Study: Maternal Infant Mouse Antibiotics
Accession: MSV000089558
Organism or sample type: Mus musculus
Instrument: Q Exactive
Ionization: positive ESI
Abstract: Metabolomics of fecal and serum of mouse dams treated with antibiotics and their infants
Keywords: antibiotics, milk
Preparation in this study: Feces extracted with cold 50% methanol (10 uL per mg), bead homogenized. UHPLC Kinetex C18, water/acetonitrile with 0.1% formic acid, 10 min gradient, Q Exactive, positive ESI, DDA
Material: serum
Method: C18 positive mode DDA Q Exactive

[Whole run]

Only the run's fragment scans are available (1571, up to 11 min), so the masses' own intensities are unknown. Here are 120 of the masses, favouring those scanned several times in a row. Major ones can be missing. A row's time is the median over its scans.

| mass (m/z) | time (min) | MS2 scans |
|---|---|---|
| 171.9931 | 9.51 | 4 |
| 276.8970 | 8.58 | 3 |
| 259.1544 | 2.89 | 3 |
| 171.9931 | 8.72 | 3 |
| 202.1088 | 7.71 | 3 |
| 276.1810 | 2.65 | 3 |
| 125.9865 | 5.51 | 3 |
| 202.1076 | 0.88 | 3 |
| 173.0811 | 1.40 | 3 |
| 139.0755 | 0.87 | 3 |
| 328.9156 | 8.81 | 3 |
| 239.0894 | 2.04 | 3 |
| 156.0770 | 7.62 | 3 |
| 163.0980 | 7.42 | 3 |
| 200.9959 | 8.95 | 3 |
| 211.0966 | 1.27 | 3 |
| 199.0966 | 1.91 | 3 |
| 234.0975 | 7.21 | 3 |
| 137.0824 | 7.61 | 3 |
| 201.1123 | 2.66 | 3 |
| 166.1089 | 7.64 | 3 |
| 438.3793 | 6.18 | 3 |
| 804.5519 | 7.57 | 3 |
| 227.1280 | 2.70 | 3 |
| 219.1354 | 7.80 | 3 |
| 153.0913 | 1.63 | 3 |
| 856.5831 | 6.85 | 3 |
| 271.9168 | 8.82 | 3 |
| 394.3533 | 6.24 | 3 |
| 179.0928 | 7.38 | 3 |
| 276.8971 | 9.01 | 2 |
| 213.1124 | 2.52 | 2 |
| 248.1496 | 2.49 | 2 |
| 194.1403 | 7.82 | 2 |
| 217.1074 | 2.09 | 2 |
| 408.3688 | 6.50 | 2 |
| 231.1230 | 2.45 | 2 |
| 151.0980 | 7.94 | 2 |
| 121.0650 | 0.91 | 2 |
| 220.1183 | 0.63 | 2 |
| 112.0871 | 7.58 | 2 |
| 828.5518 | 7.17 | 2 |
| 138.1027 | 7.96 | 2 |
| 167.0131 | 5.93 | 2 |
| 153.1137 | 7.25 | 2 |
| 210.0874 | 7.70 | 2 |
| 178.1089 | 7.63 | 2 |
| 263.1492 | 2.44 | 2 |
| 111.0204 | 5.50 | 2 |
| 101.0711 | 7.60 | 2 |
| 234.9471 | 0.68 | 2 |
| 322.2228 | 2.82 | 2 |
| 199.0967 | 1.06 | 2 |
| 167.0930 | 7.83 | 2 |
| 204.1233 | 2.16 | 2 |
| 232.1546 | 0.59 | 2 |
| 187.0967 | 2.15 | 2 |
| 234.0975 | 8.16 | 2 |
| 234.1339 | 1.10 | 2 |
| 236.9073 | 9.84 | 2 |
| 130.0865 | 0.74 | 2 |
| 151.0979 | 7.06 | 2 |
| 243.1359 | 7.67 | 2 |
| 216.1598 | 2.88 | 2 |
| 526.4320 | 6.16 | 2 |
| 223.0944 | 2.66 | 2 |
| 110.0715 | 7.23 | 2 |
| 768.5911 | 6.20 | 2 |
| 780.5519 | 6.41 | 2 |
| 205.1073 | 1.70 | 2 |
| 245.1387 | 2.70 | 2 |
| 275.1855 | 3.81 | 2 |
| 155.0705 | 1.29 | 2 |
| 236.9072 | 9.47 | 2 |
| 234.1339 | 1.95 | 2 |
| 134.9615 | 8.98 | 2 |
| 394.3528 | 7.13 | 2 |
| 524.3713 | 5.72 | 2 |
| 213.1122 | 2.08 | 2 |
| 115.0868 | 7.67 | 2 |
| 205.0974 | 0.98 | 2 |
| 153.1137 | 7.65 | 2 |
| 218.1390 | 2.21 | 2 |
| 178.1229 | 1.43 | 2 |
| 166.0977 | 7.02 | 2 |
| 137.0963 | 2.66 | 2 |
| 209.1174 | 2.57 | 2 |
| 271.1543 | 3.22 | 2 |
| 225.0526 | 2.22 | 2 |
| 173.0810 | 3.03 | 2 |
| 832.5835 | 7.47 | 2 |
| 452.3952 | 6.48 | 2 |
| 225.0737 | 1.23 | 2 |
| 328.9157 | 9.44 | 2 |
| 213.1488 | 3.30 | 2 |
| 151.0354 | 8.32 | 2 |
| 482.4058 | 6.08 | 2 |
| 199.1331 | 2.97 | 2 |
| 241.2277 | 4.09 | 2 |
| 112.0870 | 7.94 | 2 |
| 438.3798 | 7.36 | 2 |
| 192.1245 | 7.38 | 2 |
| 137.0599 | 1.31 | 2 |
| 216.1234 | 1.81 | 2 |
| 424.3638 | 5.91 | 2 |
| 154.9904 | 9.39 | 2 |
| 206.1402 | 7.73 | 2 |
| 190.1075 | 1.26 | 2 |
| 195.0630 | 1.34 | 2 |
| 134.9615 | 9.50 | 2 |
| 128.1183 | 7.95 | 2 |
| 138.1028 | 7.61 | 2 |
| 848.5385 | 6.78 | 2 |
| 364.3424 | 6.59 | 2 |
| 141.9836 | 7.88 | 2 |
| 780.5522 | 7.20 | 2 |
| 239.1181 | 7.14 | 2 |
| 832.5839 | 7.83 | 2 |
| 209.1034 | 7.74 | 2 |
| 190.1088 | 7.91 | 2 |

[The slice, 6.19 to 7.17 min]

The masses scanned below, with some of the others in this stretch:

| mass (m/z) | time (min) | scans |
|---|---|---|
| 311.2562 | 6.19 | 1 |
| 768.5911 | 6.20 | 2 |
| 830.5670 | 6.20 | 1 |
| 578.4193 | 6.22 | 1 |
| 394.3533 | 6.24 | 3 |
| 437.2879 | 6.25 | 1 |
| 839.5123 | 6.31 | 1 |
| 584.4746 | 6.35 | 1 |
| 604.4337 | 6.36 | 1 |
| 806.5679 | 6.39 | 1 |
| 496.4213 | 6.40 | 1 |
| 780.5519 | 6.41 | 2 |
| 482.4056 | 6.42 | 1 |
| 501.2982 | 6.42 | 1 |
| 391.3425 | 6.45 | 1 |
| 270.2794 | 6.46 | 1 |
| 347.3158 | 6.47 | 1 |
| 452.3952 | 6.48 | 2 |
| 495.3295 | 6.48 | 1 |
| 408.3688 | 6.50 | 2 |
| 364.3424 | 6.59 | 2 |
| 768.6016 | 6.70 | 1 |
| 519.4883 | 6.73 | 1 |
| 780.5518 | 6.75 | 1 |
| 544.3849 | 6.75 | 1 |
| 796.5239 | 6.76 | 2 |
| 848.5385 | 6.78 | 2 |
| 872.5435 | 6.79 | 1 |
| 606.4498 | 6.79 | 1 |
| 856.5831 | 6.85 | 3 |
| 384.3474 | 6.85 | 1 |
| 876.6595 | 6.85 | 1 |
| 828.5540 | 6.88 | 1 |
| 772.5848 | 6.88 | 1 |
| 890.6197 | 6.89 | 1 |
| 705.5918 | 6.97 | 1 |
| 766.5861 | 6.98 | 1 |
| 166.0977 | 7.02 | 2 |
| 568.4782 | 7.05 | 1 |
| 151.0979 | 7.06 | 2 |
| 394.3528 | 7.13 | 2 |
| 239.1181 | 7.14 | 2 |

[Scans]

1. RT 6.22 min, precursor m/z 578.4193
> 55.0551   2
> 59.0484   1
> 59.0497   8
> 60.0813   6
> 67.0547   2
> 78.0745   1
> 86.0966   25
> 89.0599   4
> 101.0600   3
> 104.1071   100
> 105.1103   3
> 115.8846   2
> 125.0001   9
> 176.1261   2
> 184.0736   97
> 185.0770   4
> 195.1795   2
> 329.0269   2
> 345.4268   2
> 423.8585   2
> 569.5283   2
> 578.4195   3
lysophosphatidylcholine; LPC 22:1; C30H60NO7P; [M+H]+.
Assigned peaks: m/z 59.0497 C3H7O+; m/z 60.0813 C3H10N+; m/z 86.0966 C5H12N+; m/z 104.1071 C5H14NO+; m/z 125.0001 C2H6O4P+; m/z 184.0736 C5H15NO4P+; m/z 578.4195 C30H61NO7P+ (precursor)

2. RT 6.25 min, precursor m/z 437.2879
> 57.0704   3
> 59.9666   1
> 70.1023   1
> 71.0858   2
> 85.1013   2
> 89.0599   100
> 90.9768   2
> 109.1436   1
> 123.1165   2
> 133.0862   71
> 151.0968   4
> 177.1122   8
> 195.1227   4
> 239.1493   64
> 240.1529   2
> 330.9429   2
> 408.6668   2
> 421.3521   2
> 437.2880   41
Formula candidates: C23H42NaO6+, score 0.26. Fragments with one fitting formula: 133.0862 C6H13O3+, 89.0599 C4H9O2+.

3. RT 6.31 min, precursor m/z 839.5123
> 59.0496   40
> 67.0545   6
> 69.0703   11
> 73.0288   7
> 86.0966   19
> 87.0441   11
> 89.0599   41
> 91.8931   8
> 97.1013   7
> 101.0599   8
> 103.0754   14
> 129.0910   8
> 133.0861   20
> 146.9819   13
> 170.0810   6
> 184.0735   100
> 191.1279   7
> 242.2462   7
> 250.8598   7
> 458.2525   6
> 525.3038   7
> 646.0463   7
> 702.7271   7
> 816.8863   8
Fragments with one fitting formula: 170.0810 C8H12NO3+, 133.0861 C6H13O3+, 129.0910 C7H13O2+, 103.0754 C5H11O2+, 101.0599 C5H9O2+, 97.1013 C7H13+, 89.0599 C4H9O2+, 87.0441 C4H7O2+, 86.0966 C5H12N+, 73.0288 C3H5O2+, 69.0703 C5H9+, 67.0545 C5H7+, 59.0496 C3H7O+.

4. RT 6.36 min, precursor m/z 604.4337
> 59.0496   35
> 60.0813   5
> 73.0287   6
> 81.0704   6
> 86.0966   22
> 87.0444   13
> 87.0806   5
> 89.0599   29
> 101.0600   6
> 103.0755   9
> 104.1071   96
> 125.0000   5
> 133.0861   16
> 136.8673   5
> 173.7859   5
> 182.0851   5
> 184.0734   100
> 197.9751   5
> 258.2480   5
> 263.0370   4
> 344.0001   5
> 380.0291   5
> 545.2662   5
LPC 24:2, C32H62NO7P, [M+H]+; lysophosphatidylcholine by its class-specific fragments.
Assigned peaks: m/z 59.0496 C3H7O+; m/z 60.0813 C3H10N+; m/z 73.0287 C3H5O2+; m/z 81.0704 C6H9+; m/z 86.0966 C5H12N+; m/z 87.0444 C4H7O2+; m/z 87.0806 C5H11O+; m/z 101.0600 C5H9O2+; m/z 103.0755 C5H11O2+; m/z 104.1071 C5H14NO+; m/z 125.0000 C2H6O4P+; m/z 184.0734 C5H15NO4P+

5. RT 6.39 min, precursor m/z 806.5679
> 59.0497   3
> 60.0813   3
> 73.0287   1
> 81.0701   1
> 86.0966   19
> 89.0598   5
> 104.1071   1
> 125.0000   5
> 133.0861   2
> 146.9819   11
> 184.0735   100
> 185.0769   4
[M+H]+ of PC 38:6, C46H80NO8P.
Assigned peaks: m/z 86.0966 C5H12N+; m/z 125.0000 C2H6O4P+; m/z 184.0735 C5H15NO4P+

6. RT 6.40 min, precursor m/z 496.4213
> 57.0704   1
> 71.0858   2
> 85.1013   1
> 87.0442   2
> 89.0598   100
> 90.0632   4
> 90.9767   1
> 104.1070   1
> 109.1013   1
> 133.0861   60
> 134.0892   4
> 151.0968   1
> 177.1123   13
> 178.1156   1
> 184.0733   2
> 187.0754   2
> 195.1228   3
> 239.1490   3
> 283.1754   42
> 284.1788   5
Likely formula C26H54O7 ([M+NH4]+, ion C26H58NO7+). Likely class: Organooxygen compounds.
Assigned peaks: m/z 283.1754 C12H27O7+

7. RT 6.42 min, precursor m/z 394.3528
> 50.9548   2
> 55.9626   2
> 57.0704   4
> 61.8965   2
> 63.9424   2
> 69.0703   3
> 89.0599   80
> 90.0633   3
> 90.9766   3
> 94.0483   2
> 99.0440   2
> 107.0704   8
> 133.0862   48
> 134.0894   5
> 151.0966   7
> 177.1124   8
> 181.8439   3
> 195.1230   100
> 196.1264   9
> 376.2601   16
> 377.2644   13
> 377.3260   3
Likely formula C21H44O5 ([M+NH4]+, ion C21H48NO5+). Likely class: Organooxygen compounds.
Assigned peaks: m/z 57.0704 C4H9+; m/z 107.0704 C4H11O3+; m/z 151.0966 C6H15O4+; m/z 195.1230 C8H19O5+
Chance of each structure for C21H44O5 [M+NH4]+: 2-[2-[2-(2-tridecoxyethoxy)ethoxy]ethoxy]ethanol, CCCCCCCCCCCCCOCCOCCOCCOCCO (13%); 2-[2-[2-(2-tridecan-7-yloxyethoxy)ethoxy]ethoxy]ethanol, CCCCCCC(CCCCCC)OCCOCCOCCOCCO (6%); CCCCCCCCCCCC(C)OCCOCCOCCOCCO (in silico) (4%); something else (77%)

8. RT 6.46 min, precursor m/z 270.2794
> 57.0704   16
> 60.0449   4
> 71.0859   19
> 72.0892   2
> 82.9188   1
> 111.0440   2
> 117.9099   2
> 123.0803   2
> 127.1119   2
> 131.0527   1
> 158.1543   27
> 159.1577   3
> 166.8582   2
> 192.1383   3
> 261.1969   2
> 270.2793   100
Likely formula C17H35NO ([M+H]+, ion C17H36NO+).
Assigned peaks: m/z 57.0704 C4H9+; m/z 60.0449 C2H6NO+; m/z 71.0859 C5H11+; m/z 127.1119 C8H15O+; m/z 158.1543 C9H20NO+; m/z 270.2793 C17H36NO+ (precursor)
Chance of each structure for C17H35NO [M+H]+: N,N-bis(2-ethylhexyl)formamide, CCCCC(CC)CN(C=O)CC(CC)CCCC (28%); N,N-dioctylformamide, CCCCCCCCN(C=O)CCCCCCCC (6%); N-octylnonanamide, CCCCCCCCNC(=O)CCCCCCCC (4%); something else (62%)

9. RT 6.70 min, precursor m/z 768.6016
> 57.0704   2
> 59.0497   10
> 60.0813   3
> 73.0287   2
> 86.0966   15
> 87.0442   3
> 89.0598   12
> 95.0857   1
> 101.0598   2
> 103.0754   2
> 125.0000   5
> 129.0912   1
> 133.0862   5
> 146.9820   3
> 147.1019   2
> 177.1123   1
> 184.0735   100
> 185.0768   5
Fragments with one fitting formula: 89.0598 C4H9O2+, 86.0966 C5H12N+, 59.0497 C3H7O+.

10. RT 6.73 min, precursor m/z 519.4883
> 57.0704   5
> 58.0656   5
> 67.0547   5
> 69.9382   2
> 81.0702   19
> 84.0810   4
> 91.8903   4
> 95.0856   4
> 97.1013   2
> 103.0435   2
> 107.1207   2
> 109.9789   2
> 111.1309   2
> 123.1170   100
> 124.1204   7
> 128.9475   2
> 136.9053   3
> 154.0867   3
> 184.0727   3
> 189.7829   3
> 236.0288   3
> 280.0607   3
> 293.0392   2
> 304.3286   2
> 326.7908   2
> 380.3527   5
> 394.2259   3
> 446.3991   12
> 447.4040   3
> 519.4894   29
Likely formula C33H62N2O2 ([M+H]+, ion C33H63N2O2+).
Assigned peaks: m/z 57.0704 C4H9+; m/z 58.0656 C3H8N+; m/z 67.0547 C5H7+; m/z 81.0702 C6H9+; m/z 84.0810 C5H10N+; m/z 123.1170 C9H15+; m/z 380.3527 C24H46NO2+; m/z 446.3991 C29H52NO2+ loss of C4H11N; m/z 519.4894 C33H63N2O2+ (precursor)
Chance of each structure for C33H62N2O2 [M+H]+: CCCCCCCCCCCCCCCCCCCCC1CC(=O)N(C2CC(C)(C)NC(C)(C)C2)C1=O (in silico) (19%); something else (81%)

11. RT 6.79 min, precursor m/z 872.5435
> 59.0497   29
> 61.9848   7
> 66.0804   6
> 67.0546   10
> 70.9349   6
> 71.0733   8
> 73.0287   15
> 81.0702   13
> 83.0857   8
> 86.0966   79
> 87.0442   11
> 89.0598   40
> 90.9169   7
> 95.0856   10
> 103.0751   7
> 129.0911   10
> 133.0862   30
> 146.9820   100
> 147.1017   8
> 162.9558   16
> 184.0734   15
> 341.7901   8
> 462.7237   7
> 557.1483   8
Fragments with one fitting formula: 147.1017 C7H15O3+, 133.0862 C6H13O3+, 129.0911 C7H13O2+, 103.0751 C5H11O2+, 95.0856 C7H11+, 89.0598 C4H9O2+, 87.0442 C4H7O2+, 86.0966 C5H12N+, 83.0857 C6H11+, 81.0702 C6H9+, 73.0287 C3H5O2+, 67.0546 C5H7+, 59.0497 C3H7O+.

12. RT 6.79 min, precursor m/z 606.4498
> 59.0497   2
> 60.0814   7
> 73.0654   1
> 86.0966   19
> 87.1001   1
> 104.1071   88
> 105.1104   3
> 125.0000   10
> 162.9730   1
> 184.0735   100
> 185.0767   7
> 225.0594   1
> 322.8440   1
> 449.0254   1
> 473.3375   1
LPC 24:1, C32H64NO7P, [M+H]+; lysophosphatidylcholine by its class-specific fragments.
Assigned peaks: m/z 60.0814 C3H10N+; m/z 86.0966 C5H12N+; m/z 104.1071 C5H14NO+; m/z 125.0000 C2H6O4P+; m/z 184.0735 C5H15NO4P+

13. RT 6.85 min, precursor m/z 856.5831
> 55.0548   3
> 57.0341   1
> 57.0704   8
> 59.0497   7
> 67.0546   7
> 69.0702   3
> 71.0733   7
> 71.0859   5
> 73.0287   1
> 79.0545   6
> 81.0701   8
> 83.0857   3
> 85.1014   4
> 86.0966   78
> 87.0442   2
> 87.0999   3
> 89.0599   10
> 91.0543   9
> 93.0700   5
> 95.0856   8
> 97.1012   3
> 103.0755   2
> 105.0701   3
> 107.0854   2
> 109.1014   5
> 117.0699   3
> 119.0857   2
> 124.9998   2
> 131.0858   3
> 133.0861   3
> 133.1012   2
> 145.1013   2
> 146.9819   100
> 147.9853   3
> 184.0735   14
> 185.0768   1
[M+Na]+ of PC 40:6, C48H84NO8P.
Assigned peaks: m/z 57.0704 C4H9+; m/z 59.0497 C3H7O+; m/z 67.0546 C5H7+; m/z 71.0859 C5H11+; m/z 79.0545 C6H7+; m/z 81.0701 C6H9+; m/z 85.1014 C6H13+; m/z 86.0966 C5H12N+; m/z 91.0543 C7H7+; m/z 93.0700 C7H9+; m/z 95.0856 C7H11+; m/z 109.1014 C8H13+; m/z 146.9819 C2H5NaO4P+

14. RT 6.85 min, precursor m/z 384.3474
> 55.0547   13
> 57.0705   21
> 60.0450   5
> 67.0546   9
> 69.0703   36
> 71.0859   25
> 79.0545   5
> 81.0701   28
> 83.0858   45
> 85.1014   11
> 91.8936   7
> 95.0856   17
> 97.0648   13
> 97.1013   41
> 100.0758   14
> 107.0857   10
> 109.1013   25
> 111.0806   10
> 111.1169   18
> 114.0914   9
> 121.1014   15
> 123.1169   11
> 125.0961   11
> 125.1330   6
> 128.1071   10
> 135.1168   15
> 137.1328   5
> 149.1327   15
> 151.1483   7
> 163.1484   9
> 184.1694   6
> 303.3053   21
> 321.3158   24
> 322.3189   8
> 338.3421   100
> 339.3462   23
Likely formula C23H45NO3 ([M+H]+, ion C23H46NO3+).
Assigned peaks: m/z 55.0547 C4H7+; m/z 57.0705 C4H9+; m/z 60.0450 C2H6NO+; m/z 67.0546 C5H7+; m/z 69.0703 C5H9+; m/z 71.0859 C5H11+; m/z 79.0545 C6H7+; m/z 81.0701 C6H9+; m/z 83.0858 C6H11+; m/z 85.1014 C6H13+; m/z 95.0856 C7H11+; m/z 97.0648 C6H9O+; m/z 97.1013 C7H13+; m/z 100.0758 C5H10NO+; m/z 107.0857 C8H11+; m/z 109.1013 C8H13+; m/z 111.0806 C7H11O+; m/z 111.1169 C8H15+; m/z 114.0914 C6H12NO+; m/z 121.1014 C9H13+; m/z 123.1169 C9H15+; m/z 125.0961 C8H13O+; m/z 125.1330 C9H17+; m/z 128.1071 C7H14NO+; m/z 135.1168 C10H15+; m/z 137.1328 C10H17+; m/z 149.1327 C11H17+; m/z 151.1483 C11H19+; m/z 163.1484 C12H19+; m/z 184.1694 C11H22NO+; m/z 303.3053 C22H39+; m/z 321.3158 C22H41O+ loss of CH5NO2; m/z 338.3421 C22H44NO+ loss of CH2O2

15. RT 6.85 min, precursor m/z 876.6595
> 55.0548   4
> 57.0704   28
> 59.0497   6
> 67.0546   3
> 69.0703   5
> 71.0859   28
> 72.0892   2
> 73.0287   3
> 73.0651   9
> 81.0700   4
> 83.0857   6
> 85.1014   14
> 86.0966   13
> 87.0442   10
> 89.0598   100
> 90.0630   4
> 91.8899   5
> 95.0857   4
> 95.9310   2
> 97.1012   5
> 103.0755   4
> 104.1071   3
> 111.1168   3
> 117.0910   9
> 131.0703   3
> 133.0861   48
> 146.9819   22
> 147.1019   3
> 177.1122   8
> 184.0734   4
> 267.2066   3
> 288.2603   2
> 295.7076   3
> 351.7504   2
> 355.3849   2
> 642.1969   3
[M+NH4]+ of C44H90O15; a weak lead is CCCCCCCCCCCCCCCCOCCOCCOCCOCCOCCOCCOCCOCCOCCOCCOCCOCCOCCOCCO or something close to it. Likely class: Organooxygen compounds.
Assigned peaks: m/z 57.0704 C4H9+; m/z 59.0497 C3H7O+; m/z 69.0703 C5H9+; m/z 71.0859 C5H11+; m/z 73.0651 C4H9O+; m/z 81.0700 C6H9+; m/z 83.0857 C6H11+; m/z 85.1014 C6H13+; m/z 87.0442 C4H7O2+; m/z 89.0598 C4H9O2+; m/z 95.0857 C7H11+; m/z 97.1012 C7H13+; m/z 117.0910 C6H13O2+; m/z 133.0861 C6H13O3+; m/z 177.1122 C8H17O4+

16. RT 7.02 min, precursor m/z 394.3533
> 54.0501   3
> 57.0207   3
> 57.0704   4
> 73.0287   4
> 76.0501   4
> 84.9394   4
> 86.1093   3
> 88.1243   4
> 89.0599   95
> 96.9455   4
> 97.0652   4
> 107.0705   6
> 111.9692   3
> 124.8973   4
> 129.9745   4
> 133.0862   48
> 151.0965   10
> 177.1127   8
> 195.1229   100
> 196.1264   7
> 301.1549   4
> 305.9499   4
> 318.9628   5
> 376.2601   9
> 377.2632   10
Likely formula C21H44O5 ([M+NH4]+, ion C21H48NO5+). Likely class: Organooxygen compounds.
Assigned peaks: m/z 57.0704 C4H9+; m/z 73.0287 C3H5O2+; m/z 107.0705 C4H11O3+; m/z 151.0965 C6H15O4+; m/z 195.1229 C8H19O5+
Chance of each structure for C21H44O5 [M+NH4]+: 2-[2-[2-(2-tridecoxyethoxy)ethoxy]ethoxy]ethanol, CCCCCCCCCCCCCOCCOCCOCCOCCO (13%); 2-[2-[2-(2-tridecan-7-yloxyethoxy)ethoxy]ethoxy]ethanol, CCCCCCC(CCCCCC)OCCOCCOCCOCCO (6%); CCCCCCCCCCCC(C)OCCOCCOCCOCCO (in silico) (4%); something else (77%)

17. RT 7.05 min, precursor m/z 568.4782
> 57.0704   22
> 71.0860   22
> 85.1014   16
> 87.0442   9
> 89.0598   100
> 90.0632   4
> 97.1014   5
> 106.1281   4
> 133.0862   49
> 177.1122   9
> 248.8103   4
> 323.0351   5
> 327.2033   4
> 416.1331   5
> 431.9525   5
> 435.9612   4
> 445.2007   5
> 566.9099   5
[M+NH4]+ of C30H62O8; a weak lead is CCCCCCCCCCCCCCCCOCCOCCOCCOCCOCCOCCOCCO or something close to it. Likely class: Organooxygen compounds.
Assigned peaks: m/z 57.0704 C4H9+; m/z 71.0860 C5H11+; m/z 85.1014 C6H13+; m/z 87.0442 C4H7O2+; m/z 97.1014 C7H13+

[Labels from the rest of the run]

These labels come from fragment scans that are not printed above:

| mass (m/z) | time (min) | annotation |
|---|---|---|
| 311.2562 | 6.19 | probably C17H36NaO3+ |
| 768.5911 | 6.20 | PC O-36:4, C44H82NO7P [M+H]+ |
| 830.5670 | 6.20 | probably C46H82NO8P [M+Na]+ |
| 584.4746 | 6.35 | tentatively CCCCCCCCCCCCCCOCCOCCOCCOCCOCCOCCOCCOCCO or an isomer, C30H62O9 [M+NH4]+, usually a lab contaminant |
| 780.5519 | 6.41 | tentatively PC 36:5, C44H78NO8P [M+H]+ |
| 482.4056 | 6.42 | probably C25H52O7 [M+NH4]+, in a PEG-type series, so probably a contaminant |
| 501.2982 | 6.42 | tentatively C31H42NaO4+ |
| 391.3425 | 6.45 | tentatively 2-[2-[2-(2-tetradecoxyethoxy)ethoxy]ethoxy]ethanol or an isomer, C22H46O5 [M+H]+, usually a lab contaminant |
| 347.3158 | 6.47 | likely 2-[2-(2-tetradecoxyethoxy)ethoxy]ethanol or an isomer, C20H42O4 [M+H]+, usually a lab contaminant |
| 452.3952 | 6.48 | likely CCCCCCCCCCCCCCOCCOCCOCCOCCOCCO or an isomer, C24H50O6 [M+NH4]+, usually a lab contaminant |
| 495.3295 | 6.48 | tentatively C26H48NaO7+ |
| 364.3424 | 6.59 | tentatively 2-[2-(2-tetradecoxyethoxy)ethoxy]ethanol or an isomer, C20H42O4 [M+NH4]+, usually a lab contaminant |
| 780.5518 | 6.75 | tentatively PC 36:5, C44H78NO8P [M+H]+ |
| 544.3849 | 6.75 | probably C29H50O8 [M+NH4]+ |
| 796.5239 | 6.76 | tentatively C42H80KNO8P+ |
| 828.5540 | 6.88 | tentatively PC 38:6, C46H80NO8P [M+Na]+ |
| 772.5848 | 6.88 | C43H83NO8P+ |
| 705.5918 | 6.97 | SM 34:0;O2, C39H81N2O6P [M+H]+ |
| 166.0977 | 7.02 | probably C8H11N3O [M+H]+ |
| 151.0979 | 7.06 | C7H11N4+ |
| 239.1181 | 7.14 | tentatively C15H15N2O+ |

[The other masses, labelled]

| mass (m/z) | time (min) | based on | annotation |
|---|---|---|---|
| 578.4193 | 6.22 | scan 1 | LPC 22:1, C30H60NO7P [M+H]+ |
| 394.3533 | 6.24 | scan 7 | probably C21H44O5 [M+NH4]+, in a PEG-type series, so probably a contaminant |
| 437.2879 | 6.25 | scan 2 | unassigned |
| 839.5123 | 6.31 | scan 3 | unassigned |
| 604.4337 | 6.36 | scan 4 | LPC 24:2, C32H62NO7P [M+H]+ |
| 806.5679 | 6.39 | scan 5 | PC 38:6, C46H80NO8P [M+H]+ |
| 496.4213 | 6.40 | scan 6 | probably C26H54O7 [M+NH4]+, in a PEG-type series, so probably a contaminant |
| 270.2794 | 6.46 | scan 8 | probably C17H35NO [M+H]+ |
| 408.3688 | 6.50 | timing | probably [M+NH4]+ of the molecule that gives 391.3425 (C22H46O5), usually a lab contaminant |
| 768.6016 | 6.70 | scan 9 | unassigned |
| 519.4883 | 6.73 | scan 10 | probably C33H62N2O2 [M+H]+ |
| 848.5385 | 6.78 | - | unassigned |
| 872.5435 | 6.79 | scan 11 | unassigned |
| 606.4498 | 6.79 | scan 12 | LPC 24:1, C32H64NO7P [M+H]+ |
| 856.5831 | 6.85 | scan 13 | PC 40:6, C48H84NO8P [M+Na]+ |
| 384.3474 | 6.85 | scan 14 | probably C23H45NO3 [M+H]+ |
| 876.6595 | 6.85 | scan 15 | tentatively CCCCCCCCCCCCCCCCOCCOCCOCCOCCOCCOCCOCCOCCOCCOCCOCCOCCOCCOCCO or an isomer, C44H90O15 [M+NH4]+, usually a lab contaminant |
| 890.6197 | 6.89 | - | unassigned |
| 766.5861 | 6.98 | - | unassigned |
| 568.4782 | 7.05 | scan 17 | tentatively CCCCCCCCCCCCCCCCOCCOCCOCCOCCOCCOCCOCCO or an isomer, C30H62O8 [M+NH4]+, usually a lab contaminant |
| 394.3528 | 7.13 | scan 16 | probably C21H44O5 [M+NH4]+, in a PEG-type series, so probably a contaminant |

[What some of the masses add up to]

- At 6.45 min, 2 masses probably come from one molecule, tentatively 2-[2-[2-(2-tetradecoxyethoxy)ethoxy]ethoxy]ethanol or an isomer (C22H46O5), usually a lab contaminant: 391.3425 [M+H]+ and 408.3688 [M+NH4]+.